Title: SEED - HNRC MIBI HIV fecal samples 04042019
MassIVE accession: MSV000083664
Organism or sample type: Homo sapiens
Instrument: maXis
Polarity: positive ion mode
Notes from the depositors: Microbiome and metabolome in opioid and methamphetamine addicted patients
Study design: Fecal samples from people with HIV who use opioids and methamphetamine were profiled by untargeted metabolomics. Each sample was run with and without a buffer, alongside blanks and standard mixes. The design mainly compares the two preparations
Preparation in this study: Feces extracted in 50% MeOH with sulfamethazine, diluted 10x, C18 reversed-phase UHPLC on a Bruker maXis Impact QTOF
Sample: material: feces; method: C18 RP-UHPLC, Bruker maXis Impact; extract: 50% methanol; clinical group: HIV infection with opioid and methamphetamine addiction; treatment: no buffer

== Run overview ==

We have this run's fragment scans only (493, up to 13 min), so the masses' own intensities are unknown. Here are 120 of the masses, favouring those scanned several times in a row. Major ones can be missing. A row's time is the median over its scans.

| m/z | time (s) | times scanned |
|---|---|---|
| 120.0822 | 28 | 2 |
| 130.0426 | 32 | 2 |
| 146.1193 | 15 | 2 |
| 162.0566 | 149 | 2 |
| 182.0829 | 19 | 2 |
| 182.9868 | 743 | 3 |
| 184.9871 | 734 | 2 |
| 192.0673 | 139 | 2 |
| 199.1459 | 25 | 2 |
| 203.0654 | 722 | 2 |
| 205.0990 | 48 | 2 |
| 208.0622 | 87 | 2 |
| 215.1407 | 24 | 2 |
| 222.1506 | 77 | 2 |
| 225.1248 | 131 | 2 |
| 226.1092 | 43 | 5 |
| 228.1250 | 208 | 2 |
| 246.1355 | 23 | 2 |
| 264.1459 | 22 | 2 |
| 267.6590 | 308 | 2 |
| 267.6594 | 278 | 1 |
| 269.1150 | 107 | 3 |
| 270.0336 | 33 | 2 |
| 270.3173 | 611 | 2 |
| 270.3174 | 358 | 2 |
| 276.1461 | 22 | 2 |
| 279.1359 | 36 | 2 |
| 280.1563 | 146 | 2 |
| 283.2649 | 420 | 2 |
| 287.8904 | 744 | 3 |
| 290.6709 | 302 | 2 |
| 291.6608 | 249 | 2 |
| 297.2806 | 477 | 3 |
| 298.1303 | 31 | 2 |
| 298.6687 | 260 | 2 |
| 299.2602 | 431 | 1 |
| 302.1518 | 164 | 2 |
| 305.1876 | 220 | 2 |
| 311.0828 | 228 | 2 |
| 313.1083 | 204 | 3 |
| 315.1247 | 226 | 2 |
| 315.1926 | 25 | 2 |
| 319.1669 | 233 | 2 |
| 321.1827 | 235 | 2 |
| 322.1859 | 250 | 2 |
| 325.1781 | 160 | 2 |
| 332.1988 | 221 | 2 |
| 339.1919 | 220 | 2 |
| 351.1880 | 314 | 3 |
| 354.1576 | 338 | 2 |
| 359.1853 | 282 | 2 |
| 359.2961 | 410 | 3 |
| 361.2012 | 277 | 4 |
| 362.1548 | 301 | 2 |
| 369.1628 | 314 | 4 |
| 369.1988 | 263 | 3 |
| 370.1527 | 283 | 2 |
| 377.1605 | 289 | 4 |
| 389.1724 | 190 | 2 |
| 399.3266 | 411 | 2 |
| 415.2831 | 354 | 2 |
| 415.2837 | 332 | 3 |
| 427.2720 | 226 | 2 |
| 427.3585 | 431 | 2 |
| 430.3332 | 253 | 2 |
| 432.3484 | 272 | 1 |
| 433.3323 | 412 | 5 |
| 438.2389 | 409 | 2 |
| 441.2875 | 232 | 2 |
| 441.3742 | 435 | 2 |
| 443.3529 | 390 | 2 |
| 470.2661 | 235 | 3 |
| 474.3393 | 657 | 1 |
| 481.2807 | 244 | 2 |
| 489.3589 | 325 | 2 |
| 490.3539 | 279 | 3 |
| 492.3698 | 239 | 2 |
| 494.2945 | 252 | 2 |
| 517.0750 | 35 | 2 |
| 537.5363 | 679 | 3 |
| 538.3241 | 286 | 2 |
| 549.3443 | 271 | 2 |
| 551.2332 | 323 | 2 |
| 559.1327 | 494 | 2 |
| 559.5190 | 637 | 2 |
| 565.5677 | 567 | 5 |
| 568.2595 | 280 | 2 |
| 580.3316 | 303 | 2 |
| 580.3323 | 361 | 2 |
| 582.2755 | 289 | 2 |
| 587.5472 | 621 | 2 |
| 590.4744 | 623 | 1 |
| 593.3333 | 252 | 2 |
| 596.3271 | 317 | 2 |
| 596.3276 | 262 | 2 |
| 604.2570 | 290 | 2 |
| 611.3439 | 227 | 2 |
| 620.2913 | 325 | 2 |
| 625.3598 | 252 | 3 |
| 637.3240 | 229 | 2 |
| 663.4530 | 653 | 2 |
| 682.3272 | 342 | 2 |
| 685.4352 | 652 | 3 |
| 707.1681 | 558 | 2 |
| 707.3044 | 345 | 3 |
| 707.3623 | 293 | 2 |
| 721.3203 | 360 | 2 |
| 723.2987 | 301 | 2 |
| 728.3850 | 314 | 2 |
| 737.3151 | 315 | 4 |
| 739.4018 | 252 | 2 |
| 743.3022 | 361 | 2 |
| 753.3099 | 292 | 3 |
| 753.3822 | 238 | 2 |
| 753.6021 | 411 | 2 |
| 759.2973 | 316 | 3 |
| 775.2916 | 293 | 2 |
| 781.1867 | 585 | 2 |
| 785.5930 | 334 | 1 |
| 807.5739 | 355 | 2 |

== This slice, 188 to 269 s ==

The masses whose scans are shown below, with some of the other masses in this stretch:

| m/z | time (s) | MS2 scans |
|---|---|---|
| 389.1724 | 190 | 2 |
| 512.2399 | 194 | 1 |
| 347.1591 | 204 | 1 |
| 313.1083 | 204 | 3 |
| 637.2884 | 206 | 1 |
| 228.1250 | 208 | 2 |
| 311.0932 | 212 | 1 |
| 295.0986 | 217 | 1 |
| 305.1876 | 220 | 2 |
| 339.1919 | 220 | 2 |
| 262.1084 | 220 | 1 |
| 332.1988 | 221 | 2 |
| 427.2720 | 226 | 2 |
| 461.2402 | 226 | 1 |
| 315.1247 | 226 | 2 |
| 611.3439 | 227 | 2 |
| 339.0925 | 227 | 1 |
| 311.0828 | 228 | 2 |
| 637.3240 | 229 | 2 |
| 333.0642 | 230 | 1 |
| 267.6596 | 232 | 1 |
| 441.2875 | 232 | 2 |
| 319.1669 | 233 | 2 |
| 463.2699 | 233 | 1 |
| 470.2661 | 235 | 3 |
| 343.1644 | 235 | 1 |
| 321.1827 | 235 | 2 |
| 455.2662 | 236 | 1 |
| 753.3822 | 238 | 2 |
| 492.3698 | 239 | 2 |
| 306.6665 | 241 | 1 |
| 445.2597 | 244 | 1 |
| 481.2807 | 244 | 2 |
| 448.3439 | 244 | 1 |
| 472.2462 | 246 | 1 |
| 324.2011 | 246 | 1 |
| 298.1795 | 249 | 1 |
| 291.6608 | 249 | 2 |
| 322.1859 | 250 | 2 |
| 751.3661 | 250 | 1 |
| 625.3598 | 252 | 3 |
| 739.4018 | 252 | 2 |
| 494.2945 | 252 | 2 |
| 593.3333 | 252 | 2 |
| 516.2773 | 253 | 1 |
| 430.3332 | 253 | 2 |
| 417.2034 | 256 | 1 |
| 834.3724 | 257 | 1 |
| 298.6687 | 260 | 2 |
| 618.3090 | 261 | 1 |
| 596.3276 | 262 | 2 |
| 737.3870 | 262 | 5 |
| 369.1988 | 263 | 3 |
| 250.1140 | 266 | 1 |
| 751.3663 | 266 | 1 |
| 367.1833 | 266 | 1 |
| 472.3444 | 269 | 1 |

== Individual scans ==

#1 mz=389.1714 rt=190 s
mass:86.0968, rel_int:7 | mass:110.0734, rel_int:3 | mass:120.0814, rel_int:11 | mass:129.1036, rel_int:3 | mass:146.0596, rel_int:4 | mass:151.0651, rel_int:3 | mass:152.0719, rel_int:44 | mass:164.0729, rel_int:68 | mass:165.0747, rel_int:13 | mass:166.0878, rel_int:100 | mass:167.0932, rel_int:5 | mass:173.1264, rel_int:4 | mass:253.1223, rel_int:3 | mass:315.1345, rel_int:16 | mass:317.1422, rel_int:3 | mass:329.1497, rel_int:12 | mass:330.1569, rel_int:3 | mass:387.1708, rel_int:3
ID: Best ion formula, uncertain: C20H25N2O6+.
Annotated peaks: 86.0968 C5H12N+ | 120.0814 C8H10N+ | 152.0719 C8H10NO2+ | 164.0729 C9H10NO2+ | 166.0878 C9H12NO2+ | 315.1345 C17H19N2O4+ | 329.1497 C18H21N2O4+

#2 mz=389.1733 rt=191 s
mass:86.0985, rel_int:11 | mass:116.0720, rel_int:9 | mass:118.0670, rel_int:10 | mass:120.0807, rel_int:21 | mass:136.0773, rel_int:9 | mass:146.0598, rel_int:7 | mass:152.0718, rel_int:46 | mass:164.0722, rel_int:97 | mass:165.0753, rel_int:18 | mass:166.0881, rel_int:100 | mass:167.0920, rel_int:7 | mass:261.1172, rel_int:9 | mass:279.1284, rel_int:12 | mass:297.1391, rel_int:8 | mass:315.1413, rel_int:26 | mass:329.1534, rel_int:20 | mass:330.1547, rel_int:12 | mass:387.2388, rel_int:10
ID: Best ion formula, uncertain: C20H25N2O6+.
Annotated peaks: 86.0985 C5H12N+ | 116.0720 C5H10NO2+ | 118.0670 C8H8N+ | 120.0807 C8H10N+ | 136.0773 C8H10NO+ | 146.0598 C9H8NO+ | 152.0718 C8H10NO2+ | 164.0722 C9H10NO2+ | 166.0881 C9H12NO2+ | 329.1534 C18H21N2O4+

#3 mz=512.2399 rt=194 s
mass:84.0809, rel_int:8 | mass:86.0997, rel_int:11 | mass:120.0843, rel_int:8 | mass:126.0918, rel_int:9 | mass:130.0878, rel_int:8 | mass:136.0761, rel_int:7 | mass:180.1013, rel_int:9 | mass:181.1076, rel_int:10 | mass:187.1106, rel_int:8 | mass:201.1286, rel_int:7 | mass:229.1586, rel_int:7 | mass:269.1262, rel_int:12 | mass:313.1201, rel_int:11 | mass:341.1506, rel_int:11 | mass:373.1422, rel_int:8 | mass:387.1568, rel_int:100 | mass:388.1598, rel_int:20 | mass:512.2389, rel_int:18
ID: Small ions: 84.0809 C5H10N+.

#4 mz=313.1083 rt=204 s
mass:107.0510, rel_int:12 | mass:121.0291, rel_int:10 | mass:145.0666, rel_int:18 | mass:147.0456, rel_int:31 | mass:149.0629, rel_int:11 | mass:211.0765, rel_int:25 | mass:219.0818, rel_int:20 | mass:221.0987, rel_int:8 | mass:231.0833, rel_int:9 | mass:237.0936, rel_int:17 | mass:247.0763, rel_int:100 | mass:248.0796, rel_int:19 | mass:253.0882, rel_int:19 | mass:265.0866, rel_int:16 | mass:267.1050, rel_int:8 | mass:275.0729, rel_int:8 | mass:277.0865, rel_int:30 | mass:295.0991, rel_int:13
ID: C18H17O5+; most likely C18H16O5 as [M+H]+. No structure assigned.
Annotated peaks: 107.0510 C7H7O+ | 121.0291 C7H5O2+ | 145.0666 C10H9O+ | 147.0456 C9H7O2+ | 149.0629 C9H9O2+ | 211.0765 C14H11O2+ | 219.0818 C16H11O+ | 221.0987 C16H13O+ | 231.0833 C17H11O+ | 237.0936 C16H13O2+ | 247.0763 C17H11O2+ | 253.0882 C16H13O3+ | 265.0866 C17H13O3+ | 267.1050 C17H15O3+ | 277.0865 C18H13O3+ | 295.0991 C18H15O4+

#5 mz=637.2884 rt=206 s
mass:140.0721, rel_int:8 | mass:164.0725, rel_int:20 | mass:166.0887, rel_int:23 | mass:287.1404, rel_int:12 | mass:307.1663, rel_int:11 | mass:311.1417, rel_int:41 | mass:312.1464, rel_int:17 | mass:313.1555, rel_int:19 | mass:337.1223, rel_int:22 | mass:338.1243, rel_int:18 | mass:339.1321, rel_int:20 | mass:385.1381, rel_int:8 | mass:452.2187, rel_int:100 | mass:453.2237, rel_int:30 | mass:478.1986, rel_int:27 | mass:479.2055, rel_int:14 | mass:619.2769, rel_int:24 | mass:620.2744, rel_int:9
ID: C33H41N4O9+; most likely C33H40N4O9 as [M+H]+. No structure assigned.
Structure candidates for C33H40N4O9 [M+H]+, most likely first: CC1=C(CCC(=O)O)C(=Cc2[nH]c(CC3NC(=O)C(C(O)CO)=C3C)c(C)c2CCC(=O)O)N=C1C=C1NC(=O)C(C)=C1CCO (in silico), p=0.06 | Cc1c(C=O)[nH]c(Cc2[nH]c3c(c2C)C(=O)C(C(=O)O)C3c2[nH]c(CC3NC(=O)C(CO)C3C)c(C)c2CCC(=O)O)c1CCO (in silico), p=0.04 | something else, p=0.90
Annotated peaks: 140.0721 C7H10NO2+ | 164.0725 C9H10NO2+ | 166.0887 C9H12NO2+ | 339.1321 C14H19N4O6+ | 385.1381 C15H21N4O8+ | 452.2187 C25H30N3O5+ | 478.1986 C26H28N3O6+ | 619.2769 C33H39N4O8+

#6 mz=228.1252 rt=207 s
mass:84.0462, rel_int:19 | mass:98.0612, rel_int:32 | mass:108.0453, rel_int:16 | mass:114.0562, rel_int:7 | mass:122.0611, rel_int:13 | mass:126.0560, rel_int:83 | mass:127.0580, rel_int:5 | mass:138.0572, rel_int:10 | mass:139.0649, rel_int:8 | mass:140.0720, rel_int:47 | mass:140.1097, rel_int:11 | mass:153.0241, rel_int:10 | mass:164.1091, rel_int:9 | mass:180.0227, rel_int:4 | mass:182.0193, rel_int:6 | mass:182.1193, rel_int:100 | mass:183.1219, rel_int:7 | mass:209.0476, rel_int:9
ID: C11H18NO4+; most likely C11H17NO4 as [M+H]+. No structure assigned. Likely class: Carboxylic acids and derivatives.
Annotated peaks: 84.0462 C4H6NO+ | 98.0612 C5H8NO+ | 108.0453 C6H6NO+ | 114.0562 C5H8NO2+ | 122.0611 C7H8NO+ | 126.0560 C6H8NO2+ | 138.0572 C7H8NO2+ | 140.0720 C7H10NO2+ | 140.1097 C8H14NO+ | 164.1091 C10H14NO+ | 182.1193 C10H16NO2+

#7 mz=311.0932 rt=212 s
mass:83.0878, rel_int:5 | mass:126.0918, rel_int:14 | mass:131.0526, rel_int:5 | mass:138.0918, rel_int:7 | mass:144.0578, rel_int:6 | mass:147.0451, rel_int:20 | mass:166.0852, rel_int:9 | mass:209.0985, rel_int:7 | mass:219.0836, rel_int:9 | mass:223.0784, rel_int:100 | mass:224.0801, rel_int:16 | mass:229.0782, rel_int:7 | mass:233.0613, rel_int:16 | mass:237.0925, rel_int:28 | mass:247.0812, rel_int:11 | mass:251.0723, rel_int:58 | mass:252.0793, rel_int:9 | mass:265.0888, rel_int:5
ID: The ion is C18H15O5+.
Annotated peaks: 147.0451 C9H7O2+ | 209.0985 C15H13O+ | 219.0836 C16H11O+ | 223.0784 C15H11O2+ | 233.0613 C16H9O2+ | 237.0925 C16H13O2+ | 251.0723 C16H11O3+ | 265.0888 C17H13O3+

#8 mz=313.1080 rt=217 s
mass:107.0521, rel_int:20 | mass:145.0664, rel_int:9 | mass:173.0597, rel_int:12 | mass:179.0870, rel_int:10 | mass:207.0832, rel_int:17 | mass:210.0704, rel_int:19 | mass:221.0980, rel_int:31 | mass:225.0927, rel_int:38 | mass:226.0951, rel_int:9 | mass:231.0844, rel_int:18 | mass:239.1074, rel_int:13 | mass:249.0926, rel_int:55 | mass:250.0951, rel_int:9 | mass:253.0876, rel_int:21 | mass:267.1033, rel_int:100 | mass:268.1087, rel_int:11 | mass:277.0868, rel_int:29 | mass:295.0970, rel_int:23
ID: C18H17O5+; most likely C18H16O5 as [M+H]+. No structure assigned.
Annotated peaks: 107.0521 C7H7O+ | 145.0664 C10H9O+ | 173.0597 C11H9O2+ | 179.0870 C14H11+ | 207.0832 C15H11O+ | 221.0980 C16H13O+ | 225.0927 C15H13O2+ | 231.0844 C17H11O+ | 239.1074 C16H15O2+ | 249.0926 C17H13O2+ | 253.0876 C16H13O3+ | 267.1033 C17H15O3+ | 277.0868 C18H13O3+ | 295.0970 C18H15O4+

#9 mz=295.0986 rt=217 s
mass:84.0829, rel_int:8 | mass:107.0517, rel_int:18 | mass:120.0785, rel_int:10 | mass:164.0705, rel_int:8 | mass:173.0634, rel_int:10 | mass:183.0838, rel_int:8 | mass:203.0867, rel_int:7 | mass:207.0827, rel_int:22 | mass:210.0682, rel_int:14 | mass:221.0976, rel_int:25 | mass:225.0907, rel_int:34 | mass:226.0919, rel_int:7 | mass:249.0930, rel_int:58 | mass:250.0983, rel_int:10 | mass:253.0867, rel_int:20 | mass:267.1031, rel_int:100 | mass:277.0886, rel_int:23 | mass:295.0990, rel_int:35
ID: The ion is C18H15O4+.
Annotated peaks: 107.0517 C7H7O+ | 173.0634 C11H9O2+ | 183.0838 C13H11O+ | 203.0867 C16H11+ | 207.0827 C15H11O+ | 221.0976 C16H13O+ | 225.0907 C15H13O2+ | 249.0930 C17H13O2+ | 253.0867 C16H13O3+ | 267.1031 C17H15O3+ | 277.0886 C18H13O3+ | 295.0990 C18H15O4+ precursor

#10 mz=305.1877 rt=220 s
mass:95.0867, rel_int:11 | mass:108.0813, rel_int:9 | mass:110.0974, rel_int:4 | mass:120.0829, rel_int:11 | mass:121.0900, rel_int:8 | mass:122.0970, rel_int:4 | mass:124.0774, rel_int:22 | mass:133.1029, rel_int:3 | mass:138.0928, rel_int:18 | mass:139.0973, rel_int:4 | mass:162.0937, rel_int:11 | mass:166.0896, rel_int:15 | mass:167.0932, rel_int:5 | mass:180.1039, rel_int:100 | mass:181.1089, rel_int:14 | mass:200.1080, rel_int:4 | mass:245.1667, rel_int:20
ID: The ion is C17H25N2O3+.
Annotated peaks: 95.0867 C7H11+ | 108.0813 C7H10N+ | 120.0829 C8H10N+ | 124.0774 C7H10NO+ | 138.0928 C8H12NO+ | 162.0937 C10H12NO+ | 166.0896 C9H12NO2+ | 180.1039 C10H14NO2+ | 245.1667 C15H21N2O+

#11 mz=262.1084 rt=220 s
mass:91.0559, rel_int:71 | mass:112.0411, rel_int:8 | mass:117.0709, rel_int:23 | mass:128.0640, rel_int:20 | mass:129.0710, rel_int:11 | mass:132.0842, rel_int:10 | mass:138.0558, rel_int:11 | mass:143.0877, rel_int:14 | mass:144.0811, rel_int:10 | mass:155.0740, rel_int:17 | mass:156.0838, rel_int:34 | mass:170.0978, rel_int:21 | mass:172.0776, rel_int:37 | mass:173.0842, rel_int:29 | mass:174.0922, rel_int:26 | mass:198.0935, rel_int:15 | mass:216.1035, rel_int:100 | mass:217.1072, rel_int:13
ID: C14H16NO4+; most likely C14H15NO4 as [M+H]+. No structure assigned.
Annotated peaks: 91.0559 C7H7+ | 112.0411 C5H6NO2+ | 117.0709 C9H9+ | 129.0710 C10H9+ | 138.0558 C7H8NO2+ | 143.0877 C11H11+ | 144.0811 C10H10N+ | 156.0838 C11H10N+ | 170.0978 C12H12N+ | 172.0776 C11H10NO+ | 173.0842 C8H13O4+ | 174.0922 C11H12NO+ | 198.0935 C13H12NO+ | 216.1035 C13H14NO2+

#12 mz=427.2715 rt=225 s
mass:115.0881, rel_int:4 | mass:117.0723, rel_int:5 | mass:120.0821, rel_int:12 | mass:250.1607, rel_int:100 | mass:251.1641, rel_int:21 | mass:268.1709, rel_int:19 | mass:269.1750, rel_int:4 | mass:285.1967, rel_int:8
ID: Likely CC(C)C(NC(N)=O)C(=O)NC(Cc1ccccc1)CC(O)C(N)Cc1ccccc1 (C24H34N4O3, [M+H]+). Likely class: Carboxylic acids and derivatives.
Structure candidates for C24H34N4O3 [M+H]+, most likely first: CC(C)C(NC(N)=O)C(=O)NC(Cc1ccccc1)CC(O)C(N)Cc1ccccc1, p=0.73 | something else, p=0.27
Annotated peaks: 117.0723 C9H9+ | 120.0821 C8H10N+ (*C(N)Cc1ccccc1) | 250.1607 C18H20N+

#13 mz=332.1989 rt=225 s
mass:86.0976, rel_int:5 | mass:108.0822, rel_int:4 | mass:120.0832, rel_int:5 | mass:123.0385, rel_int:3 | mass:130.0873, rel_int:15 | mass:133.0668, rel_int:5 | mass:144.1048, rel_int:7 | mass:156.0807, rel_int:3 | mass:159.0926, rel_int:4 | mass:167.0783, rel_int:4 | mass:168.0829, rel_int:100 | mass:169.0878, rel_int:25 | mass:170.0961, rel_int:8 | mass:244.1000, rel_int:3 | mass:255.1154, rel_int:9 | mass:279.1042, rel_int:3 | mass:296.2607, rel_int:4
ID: Tentative formulas, best first: C18H26N3O3+ 0.45. Small ions: 86.0976 C5H12N+.

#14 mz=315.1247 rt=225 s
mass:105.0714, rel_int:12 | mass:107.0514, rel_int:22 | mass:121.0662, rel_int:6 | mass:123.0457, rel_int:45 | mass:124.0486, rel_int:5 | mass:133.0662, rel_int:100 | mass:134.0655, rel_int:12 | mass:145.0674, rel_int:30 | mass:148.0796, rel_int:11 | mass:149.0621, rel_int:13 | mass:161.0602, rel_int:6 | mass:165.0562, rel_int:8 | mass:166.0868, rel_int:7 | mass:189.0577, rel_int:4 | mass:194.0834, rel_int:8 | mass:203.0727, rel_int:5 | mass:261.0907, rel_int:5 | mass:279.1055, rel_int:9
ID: C18H19O5+; most likely C18H18O5 as [M+H]+. No structure assigned.
Structure candidates for C18H18O5 [M+H]+, most likely first: 5-Hydroxyenterolactone, O=C1OCC(Cc2cccc(O)c2)C1Cc1cc(O)cc(O)c1, p=0.26 | 4'-Hydroxyenterolactone, O=C1OCC(Cc2ccc(O)c(O)c2)C1Cc1cccc(O)c1, p=0.10 | 4-Hydroxyenterolactone, O=C1OCC(Cc2cccc(O)c2)C1Cc1ccc(O)c(O)c1, p=0.08 | 6'-Hydroxyenterolactone, O=C1OCC(Cc2cc(O)ccc2O)C1Cc1cccc(O)c1, p=0.04 | 6-Hydroxyenterolactone, O=C1OCC(Cc2cccc(O)c2)C1Cc1cc(O)ccc1O, p=0.04 | something else, p=0.48
Annotated peaks: 105.0714 C8H9+ | 107.0514 C7H7O+ | 121.0662 C8H9O+ | 123.0457 C7H7O2+ | 133.0662 C9H9O+ | 145.0674 C10H9O+ | 149.0621 C9H9O2+ | 161.0602 C10H9O2+ | 165.0562 C9H9O3+ | 189.0577 C11H9O3+ | 203.0727 C12H11O3+ | 261.0907 C18H13O2+ | 279.1055 C18H15O3+

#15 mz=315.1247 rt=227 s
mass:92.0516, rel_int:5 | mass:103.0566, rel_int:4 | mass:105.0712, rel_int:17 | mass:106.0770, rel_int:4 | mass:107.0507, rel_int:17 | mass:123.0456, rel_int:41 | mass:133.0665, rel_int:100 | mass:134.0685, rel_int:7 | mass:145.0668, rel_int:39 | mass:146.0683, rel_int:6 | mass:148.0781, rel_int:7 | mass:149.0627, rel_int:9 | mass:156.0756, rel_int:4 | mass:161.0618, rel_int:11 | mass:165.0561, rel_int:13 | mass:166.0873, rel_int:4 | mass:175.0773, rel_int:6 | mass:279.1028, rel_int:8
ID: C18H19O5+; most likely C18H18O5 as [M+H]+. No structure assigned. Likely class: Furanoid lignans.
Structure candidates for C18H18O5 [M+H]+, most likely first: 5-Hydroxyenterolactone, O=C1OCC(Cc2cccc(O)c2)C1Cc1cc(O)cc(O)c1, p=0.26 | 4'-Hydroxyenterolactone, O=C1OCC(Cc2ccc(O)c(O)c2)C1Cc1cccc(O)c1, p=0.10 | 4-Hydroxyenterolactone, O=C1OCC(Cc2cccc(O)c2)C1Cc1ccc(O)c(O)c1, p=0.08 | 6'-Hydroxyenterolactone, O=C1OCC(Cc2cc(O)ccc2O)C1Cc1cccc(O)c1, p=0.04 | 6-Hydroxyenterolactone, O=C1OCC(Cc2cccc(O)c2)C1Cc1cc(O)ccc1O, p=0.04 | something else, p=0.48
Annotated peaks: 105.0712 C8H9+ | 107.0507 C7H7O+ | 123.0456 C7H7O2+ | 133.0665 C9H9O+ | 145.0668 C10H9O+ | 149.0627 C9H9O2+ | 161.0618 C10H9O2+ | 165.0561 C9H9O3+ | 175.0773 C11H11O2+ | 279.1028 C18H15O3+

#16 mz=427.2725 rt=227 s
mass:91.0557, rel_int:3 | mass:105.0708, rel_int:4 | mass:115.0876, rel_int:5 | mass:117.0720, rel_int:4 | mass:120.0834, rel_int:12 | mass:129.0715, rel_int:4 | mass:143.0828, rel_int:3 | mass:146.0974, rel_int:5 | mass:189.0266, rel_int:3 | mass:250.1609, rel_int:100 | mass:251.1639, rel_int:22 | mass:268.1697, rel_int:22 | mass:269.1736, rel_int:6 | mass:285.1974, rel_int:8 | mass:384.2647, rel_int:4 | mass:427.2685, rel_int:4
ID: Tentatively CC(C)C(NC(N)=O)C(=O)NC(Cc1ccccc1)CC(O)C(N)Cc1ccccc1 (C24H34N4O3, [M+H]+). Likely class: Carboxylic acids and derivatives. A better scan would help confirm this.
Structure candidates for C24H34N4O3 [M+H]+, most likely first: CC(C)C(NC(N)=O)C(=O)NC(Cc1ccccc1)CC(O)C(N)Cc1ccccc1, p=0.68 | something else, p=0.32
Annotated peaks: 115.0876 C5H11N2O+ | 120.0834 C8H10N+ | 146.0974 C10H12N+ | 250.1609 C18H20N+ | 384.2647 C23H34N3O2+

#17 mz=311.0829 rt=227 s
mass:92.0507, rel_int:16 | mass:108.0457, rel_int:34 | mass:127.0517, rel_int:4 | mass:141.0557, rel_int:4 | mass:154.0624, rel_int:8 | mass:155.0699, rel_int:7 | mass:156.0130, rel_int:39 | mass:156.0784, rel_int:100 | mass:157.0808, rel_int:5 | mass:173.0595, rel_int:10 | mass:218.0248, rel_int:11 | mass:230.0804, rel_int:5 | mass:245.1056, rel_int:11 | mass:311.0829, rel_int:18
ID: Likely Sulfadimethoxine, COc1cc(NS(=O)(=O)c2ccc(N)cc2)nc(OC)n1 (C12H14N4O4S, [M+H]+).
Structure candidates for C12H14N4O4S [M+H]+, most likely first: Sulfadimethoxine, COc1cc(NS(=O)(=O)c2ccc(N)cc2)nc(OC)n1, p=0.79 | sulphamoprine, COc1cc(OC)nc(NS(=O)(=O)c2ccc(N)cc2)n1, p=0.09 | Sulfadoxine, COc1ncnc(NS(=O)(=O)c2ccc(N)cc2)c1OC, p=0.05 | something else, p=0.07
Annotated peaks: 92.0507 C6H6N+ (*c1ccc(N)cc1) | 108.0457 C6H6NO+ | 154.0624 C6H8N3O2+ (*Nc1cc(OC)nc(OC)n1) | 156.0130 C6H6NO2S+ (*S(=O)(=O)c1ccc(N)cc1) | 156.0784 C6H10N3O2+ (*Nc1cc(OC)nc(OC)n1) | 218.0248 C6H8N3O4S+ (*S(=O)(=O)Nc1cc(OC)nc(OC)n1) | 245.1056 C12H13N4O2+ | 311.0829 C12H15N4O4S+ precursor

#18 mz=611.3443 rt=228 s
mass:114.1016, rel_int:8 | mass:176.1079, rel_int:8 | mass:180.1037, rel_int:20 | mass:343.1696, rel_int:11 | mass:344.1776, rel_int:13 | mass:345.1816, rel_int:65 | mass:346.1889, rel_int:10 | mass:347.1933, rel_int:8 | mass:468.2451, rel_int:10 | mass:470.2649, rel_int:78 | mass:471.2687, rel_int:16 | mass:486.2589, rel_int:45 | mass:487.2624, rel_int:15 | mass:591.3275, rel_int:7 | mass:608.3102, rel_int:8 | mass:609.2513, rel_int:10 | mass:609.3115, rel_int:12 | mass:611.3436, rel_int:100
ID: C33H47N4O7+; most likely C33H46N4O7 as [M+H]+. No structure assigned. Likely class: Tetrapyrroles and derivatives. A better scan would help confirm this.
Annotated peaks: 176.1079 C11H14NO+ | 180.1037 C10H14NO2+ | 346.1889 C16H28NO7+ | 468.2451 C27H34NO6+ | 470.2649 C26H36N3O5+ | 486.2589 C27H36NO7+ | 611.3436 C33H47N4O7+ precursor

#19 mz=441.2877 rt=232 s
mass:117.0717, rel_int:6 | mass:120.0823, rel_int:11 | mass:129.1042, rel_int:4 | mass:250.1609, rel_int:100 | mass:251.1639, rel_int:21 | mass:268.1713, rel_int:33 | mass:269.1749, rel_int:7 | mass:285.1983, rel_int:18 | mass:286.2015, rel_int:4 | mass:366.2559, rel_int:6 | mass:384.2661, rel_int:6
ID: C25H37N4O3+; most likely C25H36N4O3 as [M+H]+. No structure assigned. Likely class: Carboxylic acids and derivatives.
Structure candidates for C25H36N4O3 [M+H]+, most likely first: CNC(=O)NC(C(=O)NC(Cc1ccccc1)CC(O)C(N)Cc1ccccc1)C(C)C (in silico), p=0.17 | something else, p=0.83
Annotated peaks: 117.0717 C9H9+ | 120.0823 C8H10N+ | 129.1042 C6H13N2O+ | 250.1609 C18H20N+ | 366.2559 C23H32N3O+ | 384.2661 C23H34N3O2+

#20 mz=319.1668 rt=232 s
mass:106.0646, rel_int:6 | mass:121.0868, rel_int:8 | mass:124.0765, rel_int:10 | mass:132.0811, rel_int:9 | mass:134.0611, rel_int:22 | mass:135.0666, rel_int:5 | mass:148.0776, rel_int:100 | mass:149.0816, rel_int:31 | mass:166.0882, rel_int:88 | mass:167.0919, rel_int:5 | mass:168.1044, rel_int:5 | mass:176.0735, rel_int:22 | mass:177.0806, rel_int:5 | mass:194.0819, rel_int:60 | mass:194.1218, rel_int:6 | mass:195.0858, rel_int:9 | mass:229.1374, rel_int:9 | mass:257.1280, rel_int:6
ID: C17H23N2O4+; most likely C17H22N2O4 as [M+H]+. No structure assigned.
Annotated peaks: 106.0646 C7H8N+ | 121.0868 C5H13O3+ | 124.0765 C7H10NO+ | 132.0811 C9H10N+ | 134.0611 C8H8NO+ | 148.0776 C9H10NO+ | 166.0882 C9H12NO2+ | 168.1044 C9H14NO2+ | 176.0735 C10H10NO2+ | 194.0819 C10H12NO3+ | 229.1374 C14H17N2O+ | 257.1280 C15H17N2O2+

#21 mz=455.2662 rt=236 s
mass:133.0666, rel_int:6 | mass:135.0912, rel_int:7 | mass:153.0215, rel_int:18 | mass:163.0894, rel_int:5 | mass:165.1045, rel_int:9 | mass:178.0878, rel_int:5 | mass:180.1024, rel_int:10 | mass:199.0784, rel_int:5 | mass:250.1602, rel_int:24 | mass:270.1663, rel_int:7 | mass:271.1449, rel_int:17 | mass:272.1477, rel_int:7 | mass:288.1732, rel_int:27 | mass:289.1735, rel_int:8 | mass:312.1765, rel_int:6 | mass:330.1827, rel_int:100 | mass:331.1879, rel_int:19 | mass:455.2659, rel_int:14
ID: The ion is C25H35N4O4+.
Annotated peaks: 133.0666 C9H9O+ | 135.0912 C8H11N2+ | 153.0215 C7H5O4+ | 163.0894 C9H11N2O+ | 165.1045 C9H13N2O+ | 178.0878 C10H12NO2+ | 199.0784 C13H11O2+ | 288.1732 C16H22N3O2+ | 289.1735 C20H21N2+ | 330.1827 C18H24N3O3+ | 455.2659 C25H35N4O4+ precursor

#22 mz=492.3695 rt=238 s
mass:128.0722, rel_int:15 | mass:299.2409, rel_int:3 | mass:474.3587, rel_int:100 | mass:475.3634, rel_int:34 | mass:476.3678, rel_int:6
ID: C29H50NO5+; most likely C29H49NO5 as [M+H]+. No structure assigned. Likely class: Steroids and steroid derivatives.
Annotated peaks: 128.0722 C6H10NO2+ | 474.3587 C29H48NO4+

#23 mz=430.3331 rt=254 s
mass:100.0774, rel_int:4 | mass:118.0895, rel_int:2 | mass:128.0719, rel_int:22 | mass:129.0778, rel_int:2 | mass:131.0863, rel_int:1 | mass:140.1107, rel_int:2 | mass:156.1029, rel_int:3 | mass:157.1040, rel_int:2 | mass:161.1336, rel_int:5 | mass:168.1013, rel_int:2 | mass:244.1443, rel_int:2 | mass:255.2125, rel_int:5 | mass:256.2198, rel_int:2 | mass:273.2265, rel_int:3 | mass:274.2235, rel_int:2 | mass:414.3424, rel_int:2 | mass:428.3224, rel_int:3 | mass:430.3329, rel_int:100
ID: C27H44NO3+; most likely C27H43NO3 as [M+H]+. No structure assigned. Likely class: Steroids and steroid derivatives.
Annotated peaks: 100.0774 C5H10NO+ | 128.0719 C6H10NO2+ | 131.0863 C10H11+ | 156.1029 C8H14NO2+ | 157.1040 C12H13+ | 161.1336 C12H17+ | 255.2125 C19H27+ | 273.2265 C19H29O+ | 430.3329 C27H44NO3+ precursor

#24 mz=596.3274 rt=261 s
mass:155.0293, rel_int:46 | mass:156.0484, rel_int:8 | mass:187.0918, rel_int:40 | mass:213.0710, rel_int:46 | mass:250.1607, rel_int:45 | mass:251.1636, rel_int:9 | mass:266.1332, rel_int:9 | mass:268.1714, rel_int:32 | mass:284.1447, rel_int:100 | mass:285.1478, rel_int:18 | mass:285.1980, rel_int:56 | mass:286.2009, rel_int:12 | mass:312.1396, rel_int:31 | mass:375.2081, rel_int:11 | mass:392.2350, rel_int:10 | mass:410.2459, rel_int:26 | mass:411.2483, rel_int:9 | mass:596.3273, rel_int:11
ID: C32H46N5O4S+; most likely C32H45N5O4S as [M+H]+. No structure assigned. Likely class: Carboxylic acids and derivatives.
Structure candidates for C32H45N5O4S [M+H]+, most likely first: CC(C)C(NC(=O)N(C)Cc1csc(C(C)(C)O)n1)C(=O)NC(Cc1ccccc1)CC(O)C(N)Cc1ccccc1, p=0.55 | CC(C)C1=NC(CN(C)C(=O)NC(C(=O)NC(Cc2ccccc2)CC(O)C(N)Cc2ccccc2)C(C)C)=CS1=O, p=0.04 | CC(C)c1scc(CN(C)C(=O)NC(C(=O)NC(Cc2ccccc2)CC(O)C(N)Cc2ccccc2)C(C)C)[n+]1[O-], p=0.03 | something else, p=0.38
Annotated peaks: 155.0293 C6H7N2OS+ | 156.0484 C7H10NOS+ | 187.0918 C8H15N2OS+ | 596.3273 C32H46N5O4S+ precursor

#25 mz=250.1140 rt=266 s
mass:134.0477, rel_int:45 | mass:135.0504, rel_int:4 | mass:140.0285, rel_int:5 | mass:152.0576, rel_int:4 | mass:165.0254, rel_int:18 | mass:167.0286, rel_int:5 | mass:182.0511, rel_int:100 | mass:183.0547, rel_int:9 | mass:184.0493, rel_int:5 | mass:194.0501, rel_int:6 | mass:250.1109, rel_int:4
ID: C11H16N5S+; most likely C11H15N5S as [M+H]+. No structure assigned. Likely class: Imidazopyrimidines.
Structure candidates for C11H15N5S [M+H]+, most likely first: N-(3-methylbut-2-enyl)-2-methylsulfanyl-7H-purin-6-amine, CSc1nc(NCC=C(C)C)c2[nH]cnc2n1, p=0.34 | something else, p=0.66
Annotated peaks: 134.0477 C5H4N5+ | 140.0285 C5H6N3S+ | 165.0254 C6H5N4S+ | 182.0511 C6H8N5S+ | 194.0501 C7H8N5S+

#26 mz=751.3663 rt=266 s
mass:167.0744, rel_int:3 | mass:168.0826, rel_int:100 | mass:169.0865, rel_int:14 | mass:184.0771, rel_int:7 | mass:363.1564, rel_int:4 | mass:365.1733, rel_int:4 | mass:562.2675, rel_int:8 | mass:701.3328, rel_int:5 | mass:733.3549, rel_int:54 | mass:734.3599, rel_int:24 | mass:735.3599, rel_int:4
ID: Tentative formulas, best first: C44H51N2O9+ 0.31. Losses from the precursor: H2O to 733.3549.

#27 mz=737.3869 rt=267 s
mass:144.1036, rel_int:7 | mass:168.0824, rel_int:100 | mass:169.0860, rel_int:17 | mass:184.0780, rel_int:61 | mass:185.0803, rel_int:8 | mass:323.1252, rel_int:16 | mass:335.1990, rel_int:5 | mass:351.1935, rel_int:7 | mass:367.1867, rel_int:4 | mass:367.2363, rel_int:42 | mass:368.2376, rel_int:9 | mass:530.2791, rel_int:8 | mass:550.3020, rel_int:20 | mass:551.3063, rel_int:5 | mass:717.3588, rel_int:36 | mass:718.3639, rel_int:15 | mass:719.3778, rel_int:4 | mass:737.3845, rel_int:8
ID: Unknown.

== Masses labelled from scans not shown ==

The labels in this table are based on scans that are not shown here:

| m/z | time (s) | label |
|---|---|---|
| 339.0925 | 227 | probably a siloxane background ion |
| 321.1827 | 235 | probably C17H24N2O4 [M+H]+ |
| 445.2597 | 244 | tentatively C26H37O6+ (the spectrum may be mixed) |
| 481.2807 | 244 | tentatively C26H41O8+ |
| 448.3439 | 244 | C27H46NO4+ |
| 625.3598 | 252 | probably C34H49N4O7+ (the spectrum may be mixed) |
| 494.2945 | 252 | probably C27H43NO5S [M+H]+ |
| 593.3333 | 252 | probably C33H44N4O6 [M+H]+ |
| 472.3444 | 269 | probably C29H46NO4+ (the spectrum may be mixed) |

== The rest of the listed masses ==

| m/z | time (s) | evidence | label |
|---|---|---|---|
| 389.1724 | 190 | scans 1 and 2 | tentatively C20H25N2O6+ |
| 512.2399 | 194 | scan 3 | unassigned |
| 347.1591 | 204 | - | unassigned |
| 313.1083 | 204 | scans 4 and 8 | probably C18H16O5 [M+H]+ |
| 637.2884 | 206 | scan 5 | probably C33H40N4O9 [M+H]+ |
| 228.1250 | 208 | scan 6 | probably C11H17NO4 [M+H]+ |
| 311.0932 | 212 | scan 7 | C18H15O5+ |
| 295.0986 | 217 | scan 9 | C18H15O4+ |
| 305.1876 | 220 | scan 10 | C17H25N2O3+ |
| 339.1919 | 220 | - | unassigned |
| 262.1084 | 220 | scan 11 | probably C14H15NO4 [M+H]+ |
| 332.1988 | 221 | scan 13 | unassigned |
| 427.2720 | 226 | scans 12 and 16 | likely CC(C)C(NC(N)=O)C(=O)NC(Cc1ccccc1)CC(O)C(N)Cc1ccccc1, C24H34N4O3 [M+H]+ |
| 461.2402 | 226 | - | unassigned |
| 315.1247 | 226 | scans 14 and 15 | probably C18H18O5 [M+H]+ |
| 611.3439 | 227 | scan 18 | probably C33H46N4O7 [M+H]+ |
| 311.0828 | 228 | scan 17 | likely Sulfadimethoxine, C12H14N4O4S [M+H]+, often an added standard |
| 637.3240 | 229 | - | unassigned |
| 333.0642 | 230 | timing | probably [M+Na]+ of the molecule that gives 311.0828 (likely Sulfadimethoxine), often an added standard |
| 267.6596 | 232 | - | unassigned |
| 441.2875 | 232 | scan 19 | probably C25H36N4O3 [M+H]+ |
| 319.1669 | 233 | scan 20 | probably C17H22N2O4 [M+H]+ |
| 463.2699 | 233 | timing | probably [M+Na]+ of the molecule that gives 441.2875 (C25H36N4O3) |
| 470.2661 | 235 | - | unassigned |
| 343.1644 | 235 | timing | probably [M+Na]+ of the molecule that gives 321.1827 (C17H24N2O4) |
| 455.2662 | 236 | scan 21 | C25H35N4O4+ |
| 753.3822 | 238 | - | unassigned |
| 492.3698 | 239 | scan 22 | probably C29H49NO5 [M+H]+ |
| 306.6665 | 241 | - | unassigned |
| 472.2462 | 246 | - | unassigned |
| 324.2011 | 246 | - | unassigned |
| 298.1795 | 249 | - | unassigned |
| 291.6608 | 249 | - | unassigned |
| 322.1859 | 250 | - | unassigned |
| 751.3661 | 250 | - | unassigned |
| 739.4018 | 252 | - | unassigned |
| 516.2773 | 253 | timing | probably [M+Na]+ of the molecule that gives 494.2945 (C27H43NO5S) |
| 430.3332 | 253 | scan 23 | probably C27H43NO3 [M+H]+ |
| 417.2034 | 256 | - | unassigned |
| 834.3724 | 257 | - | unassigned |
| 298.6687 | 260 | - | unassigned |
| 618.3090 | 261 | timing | probably [M+Na]+ of the molecule that gives 596.3276 (C32H45N5O4S) |
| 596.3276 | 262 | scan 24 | probably C32H45N5O4S [M+H]+ |
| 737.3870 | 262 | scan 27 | unassigned |
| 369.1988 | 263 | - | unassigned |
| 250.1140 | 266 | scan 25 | probably C11H15N5S [M+H]+ |
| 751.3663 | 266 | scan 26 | unassigned |
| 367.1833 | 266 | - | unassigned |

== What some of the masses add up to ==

- At 228 s, 2 masses probably come from one molecule, likely Sulfadimethoxine (C12H14N4O4S), often an added standard: 311.0828 [M+H]+ and 333.0642 [M+Na]+.
- At 232 s, 2 masses probably come from one molecule, C25H36N4O3: 441.2875 [M+H]+ and 463.2699 [M+Na]+.
- At 235 s, 2 masses probably come from one molecule, C17H24N2O4: 321.1827 [M+H]+ and 343.1644 [M+Na]+.
- At 252 s, 2 masses probably come from one molecule, C27H43NO5S: 494.2945 [M+H]+ and 516.2773 [M+Na]+.
- At 262 s, 2 masses probably come from one molecule, C32H45N5O4S: 596.3276 [M+H]+ and 618.3090 [M+Na]+.